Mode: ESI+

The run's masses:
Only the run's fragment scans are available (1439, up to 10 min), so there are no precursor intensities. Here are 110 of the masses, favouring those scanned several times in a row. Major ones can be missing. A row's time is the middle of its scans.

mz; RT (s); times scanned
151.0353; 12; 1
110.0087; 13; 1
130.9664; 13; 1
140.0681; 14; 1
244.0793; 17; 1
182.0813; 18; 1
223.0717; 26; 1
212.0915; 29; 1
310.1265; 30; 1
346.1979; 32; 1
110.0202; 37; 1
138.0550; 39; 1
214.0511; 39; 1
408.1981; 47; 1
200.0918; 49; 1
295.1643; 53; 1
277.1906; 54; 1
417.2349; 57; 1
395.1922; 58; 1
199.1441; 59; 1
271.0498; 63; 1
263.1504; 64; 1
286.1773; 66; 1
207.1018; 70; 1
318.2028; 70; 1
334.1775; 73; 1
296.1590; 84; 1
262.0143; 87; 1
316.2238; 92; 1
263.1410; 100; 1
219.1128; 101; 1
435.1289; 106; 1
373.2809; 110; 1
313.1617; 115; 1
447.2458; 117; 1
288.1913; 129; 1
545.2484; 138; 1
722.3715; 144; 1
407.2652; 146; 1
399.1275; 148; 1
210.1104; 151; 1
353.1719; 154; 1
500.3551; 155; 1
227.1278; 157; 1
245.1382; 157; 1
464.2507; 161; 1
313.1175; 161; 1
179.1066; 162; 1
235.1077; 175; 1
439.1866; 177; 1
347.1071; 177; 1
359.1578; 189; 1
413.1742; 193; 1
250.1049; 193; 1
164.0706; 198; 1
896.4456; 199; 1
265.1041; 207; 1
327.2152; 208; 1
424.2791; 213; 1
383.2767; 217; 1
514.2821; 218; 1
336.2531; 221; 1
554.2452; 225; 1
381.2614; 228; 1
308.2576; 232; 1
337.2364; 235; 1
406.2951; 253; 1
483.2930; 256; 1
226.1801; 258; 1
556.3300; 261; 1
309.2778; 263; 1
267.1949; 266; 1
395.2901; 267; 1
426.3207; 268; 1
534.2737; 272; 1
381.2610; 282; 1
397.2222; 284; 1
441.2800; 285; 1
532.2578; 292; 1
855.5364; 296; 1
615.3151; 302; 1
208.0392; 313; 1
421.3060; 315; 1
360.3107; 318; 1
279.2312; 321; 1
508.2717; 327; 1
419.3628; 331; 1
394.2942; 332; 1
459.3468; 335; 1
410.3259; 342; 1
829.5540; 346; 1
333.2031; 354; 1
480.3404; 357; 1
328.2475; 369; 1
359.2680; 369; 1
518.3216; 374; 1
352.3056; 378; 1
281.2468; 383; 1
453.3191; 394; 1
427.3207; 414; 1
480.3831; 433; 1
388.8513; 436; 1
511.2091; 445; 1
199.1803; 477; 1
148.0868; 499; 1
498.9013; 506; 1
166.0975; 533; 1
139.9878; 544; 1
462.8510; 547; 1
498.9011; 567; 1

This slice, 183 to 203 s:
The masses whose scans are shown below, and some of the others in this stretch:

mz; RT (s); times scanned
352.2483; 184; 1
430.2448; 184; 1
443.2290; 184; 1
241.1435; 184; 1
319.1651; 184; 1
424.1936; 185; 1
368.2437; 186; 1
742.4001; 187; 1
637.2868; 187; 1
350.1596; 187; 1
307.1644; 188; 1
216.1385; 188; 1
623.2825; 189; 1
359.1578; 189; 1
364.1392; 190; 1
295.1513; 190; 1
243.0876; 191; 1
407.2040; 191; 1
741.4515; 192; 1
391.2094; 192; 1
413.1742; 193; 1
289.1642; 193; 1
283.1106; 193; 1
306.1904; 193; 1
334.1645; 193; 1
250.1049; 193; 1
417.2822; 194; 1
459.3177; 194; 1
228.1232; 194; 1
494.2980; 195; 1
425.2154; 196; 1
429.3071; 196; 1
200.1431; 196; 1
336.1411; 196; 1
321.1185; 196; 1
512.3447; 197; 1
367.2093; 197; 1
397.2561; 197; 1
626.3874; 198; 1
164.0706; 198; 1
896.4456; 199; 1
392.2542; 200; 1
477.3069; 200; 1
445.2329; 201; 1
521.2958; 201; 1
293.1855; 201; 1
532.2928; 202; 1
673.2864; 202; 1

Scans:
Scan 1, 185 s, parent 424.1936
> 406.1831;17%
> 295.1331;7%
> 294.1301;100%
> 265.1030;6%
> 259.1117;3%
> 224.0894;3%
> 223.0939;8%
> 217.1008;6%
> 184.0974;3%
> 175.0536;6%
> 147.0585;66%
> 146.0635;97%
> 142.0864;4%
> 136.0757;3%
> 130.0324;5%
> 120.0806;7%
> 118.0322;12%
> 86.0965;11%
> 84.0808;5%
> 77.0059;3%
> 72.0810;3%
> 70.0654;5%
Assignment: Neutral losses: H2O to 406.1831. Low-mass fragments fit 120.0806 C8H10N+, 86.0965 C5H12N+.

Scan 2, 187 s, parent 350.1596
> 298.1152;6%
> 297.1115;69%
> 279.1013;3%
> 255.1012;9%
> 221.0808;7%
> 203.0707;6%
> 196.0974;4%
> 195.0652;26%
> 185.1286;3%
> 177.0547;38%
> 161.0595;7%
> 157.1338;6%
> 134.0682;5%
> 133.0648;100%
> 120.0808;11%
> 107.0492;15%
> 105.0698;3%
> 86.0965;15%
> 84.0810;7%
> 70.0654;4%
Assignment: Likely formula C18H20O6 ([M+NH4]+, ion C18H24NO6+). Estimated probability 0.99.
Annotated peaks: 297.1115 C18H17O4+; 255.1012 C16H15O3+; 221.0808 C12H13O4+; 203.0707 C12H11O3+; 195.0652 C10H11O4+; 177.0547 C10H9O3+; 161.0595 C10H9O2+; 133.0648 C9H9O+; 107.0492 C7H7O+

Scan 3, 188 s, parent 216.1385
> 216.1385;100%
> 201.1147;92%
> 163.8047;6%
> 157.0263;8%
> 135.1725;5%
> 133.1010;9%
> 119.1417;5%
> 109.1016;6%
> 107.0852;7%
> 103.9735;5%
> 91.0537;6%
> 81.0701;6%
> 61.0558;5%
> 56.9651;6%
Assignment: Ion formula C14H18NO+; adduct and structure open. Estimated probability 0.92.
Annotated peaks: 216.1385 precursor; 201.1147 C13H15NO+•; 133.1010 C10H13+; 109.1016 C8H13+; 107.0852 C8H11+; 91.0537 C7H7+; 81.0701 C6H9+

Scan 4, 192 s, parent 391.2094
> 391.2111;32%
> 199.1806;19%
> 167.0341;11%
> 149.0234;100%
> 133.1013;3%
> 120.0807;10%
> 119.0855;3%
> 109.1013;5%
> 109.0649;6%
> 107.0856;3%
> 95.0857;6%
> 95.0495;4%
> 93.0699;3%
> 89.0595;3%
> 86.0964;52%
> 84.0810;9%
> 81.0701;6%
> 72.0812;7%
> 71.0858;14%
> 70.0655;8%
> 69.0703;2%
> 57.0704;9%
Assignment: Low-mass fragments fit 120.0807 C8H10N+, 109.1013 C8H13+, 95.0857 C7H11+, 86.0964 C5H12N+, 84.0810 C5H10N+, 81.0701 C6H9+, 72.0812 C4H10N+, 71.0858 C5H11+, 70.0655 C4H8N+, 57.0704 C4H9+.

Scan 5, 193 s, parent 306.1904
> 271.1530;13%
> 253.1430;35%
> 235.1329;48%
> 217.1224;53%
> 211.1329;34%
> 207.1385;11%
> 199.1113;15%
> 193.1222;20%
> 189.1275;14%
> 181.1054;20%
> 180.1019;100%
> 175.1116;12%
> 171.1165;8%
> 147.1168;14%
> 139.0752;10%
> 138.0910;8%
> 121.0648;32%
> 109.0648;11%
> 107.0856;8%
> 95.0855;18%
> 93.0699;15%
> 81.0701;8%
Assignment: Likely formula C14H24O6 ([M+NH4]+, ion C14H28NO6+). Estimated probability 0.98.
Structure candidates for C14H24O6 [M+NH4]+, most likely first: 0.29 3,10-dihydroxy-4,9-dimethyldodec-6-enedioic acid, CC(CC=CCC(C)C(O)CC(=O)O)C(O)CC(=O)O; 0.71 other
Annotated peaks: 271.1530 C14H23O5+; 253.1430 C14H21O4+; 235.1329 C14H19O3+; 217.1224 C14H17O2+; 211.1329 C12H19O3+; 207.1385 C13H19O2+; 193.1222 C12H17O2+; 189.1275 C13H17O+; 175.1116 C12H15O+; 171.1165 C13H15+; 147.1168 C11H15+; 139.0752 C8H11O2+; 121.0648 C8H9O+; 109.0648 C7H9O+; 107.0856 C8H11+; 95.0855 C7H11+; 93.0699 C7H9+; 81.0701 C6H9+

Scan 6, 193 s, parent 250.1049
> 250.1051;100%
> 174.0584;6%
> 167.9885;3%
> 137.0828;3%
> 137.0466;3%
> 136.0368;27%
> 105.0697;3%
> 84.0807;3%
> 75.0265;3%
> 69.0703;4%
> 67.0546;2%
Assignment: Tentative composition C11H17NNaO4+. Estimated probability 0.87.
Annotated peaks: 250.1051 precursor; 137.0828 C8H11NO+•; 137.0466 C7H7NO2+•; 136.0368 C5H7NNaO2+; 105.0697 C8H9+; 84.0807 C5H10N+; 69.0703 C5H9+; 67.0546 C5H7+

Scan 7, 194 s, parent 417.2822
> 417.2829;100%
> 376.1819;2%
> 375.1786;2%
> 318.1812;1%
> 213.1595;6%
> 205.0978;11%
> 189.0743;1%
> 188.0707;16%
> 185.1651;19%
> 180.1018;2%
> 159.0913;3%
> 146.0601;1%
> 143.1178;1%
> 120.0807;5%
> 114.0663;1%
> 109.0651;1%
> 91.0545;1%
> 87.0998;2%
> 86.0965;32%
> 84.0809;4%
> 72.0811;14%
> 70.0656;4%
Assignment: Low-mass fragments fit 159.0913 C10H11N2+, 120.0807 C8H10N+, 86.0965 C5H12N+, 84.0809 C5H10N+, 72.0811 C4H10N+, 70.0656 C4H8N+.

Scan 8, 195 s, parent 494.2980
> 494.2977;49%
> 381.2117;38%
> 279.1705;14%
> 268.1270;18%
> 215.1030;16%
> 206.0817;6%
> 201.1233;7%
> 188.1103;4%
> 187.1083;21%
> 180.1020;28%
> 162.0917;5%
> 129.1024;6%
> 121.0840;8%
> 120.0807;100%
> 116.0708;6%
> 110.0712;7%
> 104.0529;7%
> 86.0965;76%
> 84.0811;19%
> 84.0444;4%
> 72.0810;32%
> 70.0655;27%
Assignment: Low-mass fragments fit 120.0807 C8H10N+, 116.0708 C5H10NO2+, 110.0712 C5H8N3+, 86.0965 C5H12N+, 84.0811 C5H10N+, 72.0810 C4H10N+, 70.0655 C4H8N+.

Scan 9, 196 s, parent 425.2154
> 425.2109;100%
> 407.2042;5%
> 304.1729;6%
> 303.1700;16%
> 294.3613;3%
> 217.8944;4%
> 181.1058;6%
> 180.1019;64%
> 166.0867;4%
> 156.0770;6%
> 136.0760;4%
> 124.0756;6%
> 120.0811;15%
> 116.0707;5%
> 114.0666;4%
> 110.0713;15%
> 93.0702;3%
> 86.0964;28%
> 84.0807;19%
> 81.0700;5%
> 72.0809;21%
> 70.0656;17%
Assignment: Low-mass fragments fit 136.0760 C8H10NO+, 120.0811 C8H10N+, 116.0707 C5H10NO2+, 86.0964 C5H12N+, 84.0807 C5H10N+, 81.0700 C6H9+, 72.0809 C4H10N+, 70.0656 C4H8N+.

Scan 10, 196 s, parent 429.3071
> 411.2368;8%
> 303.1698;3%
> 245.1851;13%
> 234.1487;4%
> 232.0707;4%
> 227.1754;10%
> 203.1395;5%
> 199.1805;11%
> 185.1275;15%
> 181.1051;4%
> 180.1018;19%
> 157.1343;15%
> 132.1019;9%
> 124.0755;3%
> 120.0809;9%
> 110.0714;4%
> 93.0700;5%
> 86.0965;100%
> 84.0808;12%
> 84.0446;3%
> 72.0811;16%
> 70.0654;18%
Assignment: Likely formula C21H40N4O5 ([M+H]+, ion C21H41N4O5+). Estimated probability 0.95. Class: Polypeptides.
Annotated peaks: 245.1851 C12H25N2O3+; 227.1754 C12H23N2O2+; 203.1395 C9H19N2O3+; 199.1805 C11H23N2O+; 185.1275 C9H17N2O2+; 180.1018 C10H14NO2+; 157.1343 C8H17N2O+; 132.1019 C6H14NO2+; 120.0809 C8H10N+; 110.0714 C5H8N3+; 93.0700 C7H9+; 86.0965 C5H12N+; 84.0808 C5H10N+; 72.0811 C4H10N+; 70.0654 C4H8N+

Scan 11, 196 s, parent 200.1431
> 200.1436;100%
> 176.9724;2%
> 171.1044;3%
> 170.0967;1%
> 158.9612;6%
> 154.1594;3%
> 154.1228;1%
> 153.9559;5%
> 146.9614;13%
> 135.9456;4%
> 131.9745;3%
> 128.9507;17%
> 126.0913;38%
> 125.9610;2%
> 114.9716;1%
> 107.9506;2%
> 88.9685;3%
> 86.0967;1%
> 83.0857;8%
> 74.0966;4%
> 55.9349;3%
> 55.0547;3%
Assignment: Likely inorganic or metal-containing ion. A better scan would help confirm this. Estimated probability 0.78.

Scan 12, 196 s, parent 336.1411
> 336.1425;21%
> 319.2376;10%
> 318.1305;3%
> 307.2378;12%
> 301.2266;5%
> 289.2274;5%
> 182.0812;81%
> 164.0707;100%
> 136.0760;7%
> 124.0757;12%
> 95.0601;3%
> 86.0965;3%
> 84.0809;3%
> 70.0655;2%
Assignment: Ion formula C15H23NNaO6+; adduct and structure open. This ion alone may not settle the call. Estimated probability 0.92.
Annotated peaks: 336.1425 precursor; 182.0812 C9H12NO3+; 164.0707 C9H10NO2+; 136.0760 C8H10NO+; 124.0757 C7H10NO+

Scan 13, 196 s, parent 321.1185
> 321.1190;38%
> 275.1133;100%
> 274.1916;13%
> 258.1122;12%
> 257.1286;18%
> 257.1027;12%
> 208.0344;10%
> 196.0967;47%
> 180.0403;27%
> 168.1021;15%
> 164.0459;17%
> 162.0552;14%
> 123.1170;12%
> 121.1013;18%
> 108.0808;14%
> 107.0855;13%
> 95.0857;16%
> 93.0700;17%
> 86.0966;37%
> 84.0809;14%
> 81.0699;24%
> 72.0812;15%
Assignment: Likely formula C14H16N4O5 ([M+H]+, ion C14H17N4O5+). Estimated probability 0.81. Class: Carboxylic acids and derivatives. A better scan would help confirm this.
Annotated peaks: 321.1190 precursor; 275.1133 C13H15N4O3+; 258.1122 C13H14N4O2+•; 257.1027 C13H13N4O2+; 208.0344 C8H6N3O4+; 196.0967 C10H14NO3+; 180.0403 C7H6N3O3+; 168.1021 C9H14NO2+; 164.0459 C7H6N3O2+; 162.0552 C9H8NO2+; 121.1013 C9H13+; 108.0808 C7H10N+; 107.0855 C8H11+; 95.0857 C7H11+; 93.0700 C7H9+; 86.0966 C5H12N+; 84.0809 C5H10N+; 81.0699 C6H9+; 72.0812 C4H10N+

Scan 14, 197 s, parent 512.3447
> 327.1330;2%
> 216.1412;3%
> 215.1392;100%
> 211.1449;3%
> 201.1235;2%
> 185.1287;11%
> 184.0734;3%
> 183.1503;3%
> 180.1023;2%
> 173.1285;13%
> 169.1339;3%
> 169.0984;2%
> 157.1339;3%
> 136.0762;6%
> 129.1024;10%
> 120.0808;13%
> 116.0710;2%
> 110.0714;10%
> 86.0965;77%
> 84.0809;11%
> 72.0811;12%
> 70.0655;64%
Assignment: Tentative composition C25H46N5O6+. Estimated probability 0.59.
Annotated peaks: 215.1392 C10H19N2O3+; 185.1287 C9H17N2O2+; 173.1285 C8H17N2O2+; 136.0762 C8H10NO+; 129.1024 C6H13N2O+; 120.0808 C8H10N+; 110.0714 C5H8N3+; 86.0965 C5H12N+; 84.0809 C5H10N+; 72.0811 C4H10N+; 70.0655 C4H8N+

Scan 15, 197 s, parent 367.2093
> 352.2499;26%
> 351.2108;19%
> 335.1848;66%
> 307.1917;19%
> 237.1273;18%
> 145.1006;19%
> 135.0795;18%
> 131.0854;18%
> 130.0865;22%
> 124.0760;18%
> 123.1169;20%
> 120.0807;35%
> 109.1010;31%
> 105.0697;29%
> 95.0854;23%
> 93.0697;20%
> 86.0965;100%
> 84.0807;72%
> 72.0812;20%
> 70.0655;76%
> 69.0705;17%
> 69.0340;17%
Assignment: Neutral losses: CH4O to 335.1848. Low-mass fragments fit 145.1006 C11H13+, 131.0854 C10H11+, 130.0865 C6H12NO2+, 124.0760 C7H10NO+, 123.1169 C9H15+, 120.0807 C8H10N+, 109.1010 C8H13+, 105.0697 C8H9+, 95.0854 C7H11+, 93.0697 C7H9+, 86.0965 C5H12N+, 84.0807 C5H10N+, 72.0812 C4H10N+, 70.0655 C4H8N+, 69.0705 C5H9+, 69.0340 C4H5O+.

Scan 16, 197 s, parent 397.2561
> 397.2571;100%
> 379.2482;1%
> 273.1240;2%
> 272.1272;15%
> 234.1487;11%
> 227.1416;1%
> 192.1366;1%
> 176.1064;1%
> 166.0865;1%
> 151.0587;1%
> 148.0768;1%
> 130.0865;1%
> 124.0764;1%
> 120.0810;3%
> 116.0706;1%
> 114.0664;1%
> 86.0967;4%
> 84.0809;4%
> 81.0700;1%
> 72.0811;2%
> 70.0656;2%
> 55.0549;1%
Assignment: Low-mass fragments fit 130.0865 C6H12NO2+, 124.0764 C7H10NO+, 120.0810 C8H10N+, 116.0706 C5H10NO2+, 86.0967 C5H12N+, 84.0809 C5H10N+, 81.0700 C6H9+, 72.0811 C4H10N+, 70.0656 C4H8N+, 55.0549 C4H7+.

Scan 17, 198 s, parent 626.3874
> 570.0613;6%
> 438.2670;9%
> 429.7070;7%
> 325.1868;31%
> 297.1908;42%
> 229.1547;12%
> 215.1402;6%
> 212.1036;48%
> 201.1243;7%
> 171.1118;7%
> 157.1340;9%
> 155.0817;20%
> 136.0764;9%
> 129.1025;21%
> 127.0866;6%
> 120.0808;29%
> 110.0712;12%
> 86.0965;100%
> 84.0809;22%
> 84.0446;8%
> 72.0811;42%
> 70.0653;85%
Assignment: [M+H]+ of C29H51N7O8; a weak lead is CCC(C)C(NC(=O)CNC(=O)C(CC(C)C)NC(=O)C1CCCN1)C(=O)NC(C(=O)NCC(=O)NCC(=O)O)C(C)CC or something close to it. Estimated probability 0.51. Class: Polypeptides.
Annotated peaks: 438.2670 C16H36N7O7+; 229.1547 C11H21N2O3+; 215.1402 C10H19N2O3+; 212.1036 C9H14N3O3+; 201.1243 C9H17N2O3+; 157.1340 C8H17N2O+; 155.0817 C7H11N2O2+; 136.0764 C8H10NO+; 129.1025 C6H13N2O+; 127.0866 C6H11N2O+; 120.0808 C8H10N+; 110.0712 C5H8N3+; 86.0965 C5H12N+; 84.0809 C5H10N+; 84.0446 C4H6NO+; 72.0811 C4H10N+; 70.0653 C4H8N+

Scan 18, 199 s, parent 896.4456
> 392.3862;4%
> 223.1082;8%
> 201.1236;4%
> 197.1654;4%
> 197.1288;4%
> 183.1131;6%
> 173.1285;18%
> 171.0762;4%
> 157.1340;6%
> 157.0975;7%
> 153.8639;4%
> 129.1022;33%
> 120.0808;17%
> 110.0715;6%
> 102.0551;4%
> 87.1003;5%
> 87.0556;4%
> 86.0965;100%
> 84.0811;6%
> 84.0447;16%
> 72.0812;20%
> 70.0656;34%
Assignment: Low-mass fragments fit 157.1340 C8H17N2O+, 120.0808 C8H10N+, 86.0965 C5H12N+, 84.0811 C5H10N+, 84.0447 C4H6NO+, 72.0812 C4H10N+, 70.0656 C4H8N+.

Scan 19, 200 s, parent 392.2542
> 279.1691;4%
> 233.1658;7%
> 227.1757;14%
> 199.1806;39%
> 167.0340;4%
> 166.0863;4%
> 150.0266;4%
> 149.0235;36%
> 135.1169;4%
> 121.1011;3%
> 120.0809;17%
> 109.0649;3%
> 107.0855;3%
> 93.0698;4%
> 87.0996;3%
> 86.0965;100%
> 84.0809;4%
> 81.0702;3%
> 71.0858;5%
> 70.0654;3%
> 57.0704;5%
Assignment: [M+H]+ of C21H33N3O4; a weak lead is Leu-Leu-Phe, CC(C)CC(N)C(=O)NC(CC(C)C)C(=O)NC(Cc1ccccc1)C(=O)O or something close to it. Estimated probability 0.52. Class: Polypeptides.
Structure candidates for C21H33N3O4 [M+H]+, most likely first: 0.23 Leu-Leu-Phe, CC(C)CC(N)C(=O)NC(CC(C)C)C(=O)NC(Cc1ccccc1)C(=O)O; 0.10 Leu-Ile-Phe, CCC(C)C(NC(=O)C(N)CC(C)C)C(=O)NC(Cc1ccccc1)C(=O)O; 0.06 Ile-Leu-Phe, CCC(C)C(N)C(=O)NC(CC(C)C)C(=O)NC(Cc1ccccc1)C(=O)O; 0.06 Ile-Ile-Phe, CCC(C)C(N)C(=O)NC(C(=O)NC(Cc1ccccc1)C(=O)O)C(C)CC; 0.55 other
Annotated peaks: 279.1691 C15H23N2O3+; 233.1658 C14H21N2O+; 227.1757 C12H23N2O2+; 199.1806 C11H23N2O+; 149.0235 C8H5O3+; 135.1169 C10H15+; 120.0809 C8H10N+; 93.0698 C7H9+; 86.0965 C5H12N+; 71.0858 C5H11+; 57.0704 C4H9+

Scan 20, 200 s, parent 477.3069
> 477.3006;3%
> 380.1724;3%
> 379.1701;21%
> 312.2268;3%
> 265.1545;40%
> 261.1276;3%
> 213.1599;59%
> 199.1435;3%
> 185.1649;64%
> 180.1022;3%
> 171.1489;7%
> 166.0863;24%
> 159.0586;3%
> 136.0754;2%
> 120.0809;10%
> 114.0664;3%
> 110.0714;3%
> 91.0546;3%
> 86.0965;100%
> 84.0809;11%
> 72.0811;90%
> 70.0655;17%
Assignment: Likely formula C25H40N4O5 ([M+H]+, ion C25H41N4O5+). Estimated probability 0.98. Class: Polypeptides.
Structure candidates for C25H40N4O5 [M+H]+, most likely first: 0.19 CCC(C)C(N)C(=O)NC(C(=O)NC(C(=O)NC(Cc1ccccc1)C(=O)O)C(C)C)C(C)C (in silico); 0.03 CC(C)CC(N)C(=O)NC(C(=O)NC(C(=O)NC(Cc1ccccc1)C(=O)O)C(C)C)C(C)C (in silico); 0.78 other
Annotated peaks: 265.1545 C14H21N2O3+; 213.1599 C11H21N2O2+; 185.1649 C10H21N2O+; 171.1489 C9H19N2O+; 166.0863 C9H12NO2+; 120.0809 C8H10N+; 86.0965 C5H12N+; 84.0809 C5H10N+; 72.0811 C4H10N+; 70.0655 C4H8N+

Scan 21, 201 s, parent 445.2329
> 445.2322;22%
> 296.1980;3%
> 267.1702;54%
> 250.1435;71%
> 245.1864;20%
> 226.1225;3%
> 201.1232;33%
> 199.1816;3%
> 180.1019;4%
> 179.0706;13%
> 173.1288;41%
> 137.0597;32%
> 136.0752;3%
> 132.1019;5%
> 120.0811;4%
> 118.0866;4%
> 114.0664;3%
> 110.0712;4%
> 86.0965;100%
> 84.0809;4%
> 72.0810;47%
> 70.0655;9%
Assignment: Tentatively JBIR-94, COc1cc(CCC(=O)NCCCCNC(=O)CCc2ccc(O)c(OC)c2)ccc1O (C24H32N2O6, [M+H]+). Estimated probability 0.60. Class: Phenols.
Structure candidates for C24H32N2O6 [M+H]+, most likely first: 0.60 JBIR-94, COc1cc(CCC(=O)NCCCCNC(=O)CCc2ccc(O)c(OC)c2)ccc1O; 0.03 COc1ccc(CCC(=O)NCCCCNC(=O)CCc2ccc(OC)c(O)c2)cc1O (in silico); 0.37 other
Annotated peaks: 445.2322 precursor; 267.1702 C14H23N2O3+; 250.1435 C14H20NO3+; 245.1864 C12H25N2O3+; 201.1232 C9H17N2O3+; 179.0706 C10H11O3+; 173.1288 C8H17N2O2+; 137.0597 C8H9O2+; 132.1019 C6H14NO2+; 120.0811 C8H10N+; 118.0866 C5H12NO2+; 86.0965 C5H12N+; 84.0809 C5H10N+; 72.0810 C4H10N+; 70.0655 C4H8N+

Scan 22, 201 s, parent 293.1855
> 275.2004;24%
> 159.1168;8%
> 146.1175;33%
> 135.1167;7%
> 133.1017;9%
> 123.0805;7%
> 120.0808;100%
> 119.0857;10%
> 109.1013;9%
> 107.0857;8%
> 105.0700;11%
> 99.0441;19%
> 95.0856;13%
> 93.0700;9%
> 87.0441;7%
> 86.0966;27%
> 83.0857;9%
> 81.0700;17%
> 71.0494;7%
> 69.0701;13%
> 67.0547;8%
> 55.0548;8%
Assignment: Likely formula C16H24N2O3 ([M+H]+, ion C16H25N2O3+). Estimated probability 0.94. Class: Carboxylic acids and derivatives.
Structure candidates for C16H24N2O3 [M+H]+, most likely first: 0.20 COC(=O)C(CC(C)C)NC(=O)C(N)Cc1ccccc1; 0.80 other
Annotated peaks: 159.1168 C12H15+; 146.1175 C7H16NO2+; 135.1167 C10H15+; 133.1017 C10H13+; 123.0805 C8H11O+; 120.0808 C8H10N+; 119.0857 C9H11+; 109.1013 C8H13+; 107.0857 C8H11+; 105.0700 C8H9+; 99.0441 C5H7O2+; 95.0856 C7H11+; 93.0700 C7H9+; 87.0441 C4H7O2+; 86.0966 C5H12N+; 83.0857 C6H11+; 81.0700 C6H9+; 71.0494 C4H7O+; 69.0701 C5H9+; 67.0547 C5H7+; 55.0548 C4H7+

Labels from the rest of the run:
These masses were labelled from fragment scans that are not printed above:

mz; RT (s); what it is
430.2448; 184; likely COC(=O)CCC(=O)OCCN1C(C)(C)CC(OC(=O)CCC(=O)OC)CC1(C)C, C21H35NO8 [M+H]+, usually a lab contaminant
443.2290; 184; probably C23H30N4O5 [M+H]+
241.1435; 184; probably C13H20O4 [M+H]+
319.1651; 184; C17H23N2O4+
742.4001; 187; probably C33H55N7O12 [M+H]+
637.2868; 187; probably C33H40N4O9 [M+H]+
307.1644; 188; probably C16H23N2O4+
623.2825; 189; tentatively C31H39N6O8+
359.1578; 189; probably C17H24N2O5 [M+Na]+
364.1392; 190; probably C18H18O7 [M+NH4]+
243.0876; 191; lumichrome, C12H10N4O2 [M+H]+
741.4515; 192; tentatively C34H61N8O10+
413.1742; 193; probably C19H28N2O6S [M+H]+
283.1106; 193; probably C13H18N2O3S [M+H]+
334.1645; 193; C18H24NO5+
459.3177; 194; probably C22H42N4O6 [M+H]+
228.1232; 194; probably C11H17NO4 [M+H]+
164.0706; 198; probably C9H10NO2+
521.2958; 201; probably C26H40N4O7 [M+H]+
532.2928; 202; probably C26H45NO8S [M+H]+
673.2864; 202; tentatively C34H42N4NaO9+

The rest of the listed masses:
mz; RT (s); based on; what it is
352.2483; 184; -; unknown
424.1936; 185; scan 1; unknown
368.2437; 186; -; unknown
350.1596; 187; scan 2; probably C18H20O6 [M+NH4]+
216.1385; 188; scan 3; C14H18NO+
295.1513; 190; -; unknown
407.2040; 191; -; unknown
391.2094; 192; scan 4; unknown
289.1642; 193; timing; probably [M+H]+ of the molecule that gives 306.1904 (C14H24O6)
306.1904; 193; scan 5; probably C14H24O6 [M+NH4]+
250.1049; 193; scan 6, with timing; probably [M+Na]+ of the molecule that gives 228.1232 (C11H17NO4)
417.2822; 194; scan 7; unknown
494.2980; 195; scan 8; unknown
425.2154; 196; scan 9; unknown
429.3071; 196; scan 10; probably C21H40N4O5 [M+H]+
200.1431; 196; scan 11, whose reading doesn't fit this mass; unknown
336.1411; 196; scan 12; probably C15H23NNaO6+
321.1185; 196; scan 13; probably C14H16N4O5 [M+H]+
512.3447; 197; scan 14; tentatively C25H46N5O6+
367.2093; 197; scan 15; unknown
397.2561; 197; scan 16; unknown
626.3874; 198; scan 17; tentatively CCC(C)C(NC(=O)CNC(=O)C(CC(C)C)NC(=O)C1CCCN1)C(=O)NC(C(=O)NCC(=O)NCC(=O)O)C(C)CC or an isomer, C29H51N7O8 [M+H]+
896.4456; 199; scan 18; unknown
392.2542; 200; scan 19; tentatively Leu-Leu-Phe or an isomer, C21H33N3O4 [M+H]+
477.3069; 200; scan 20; probably C25H40N4O5 [M+H]+
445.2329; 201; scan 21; tentatively JBIR-94, C24H32N2O6 [M+H]+
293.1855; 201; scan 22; probably C16H24N2O3 [M+H]+

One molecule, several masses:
- At 193 s, 2 masses probably come from one molecule, C14H24O6: 306.1904 [M+NH4]+ and 289.1642 [M+H]+.
- At 194 s, 2 masses probably come from one molecule, C11H17NO4: 228.1232 [M+H]+ and 250.1049 [M+Na]+.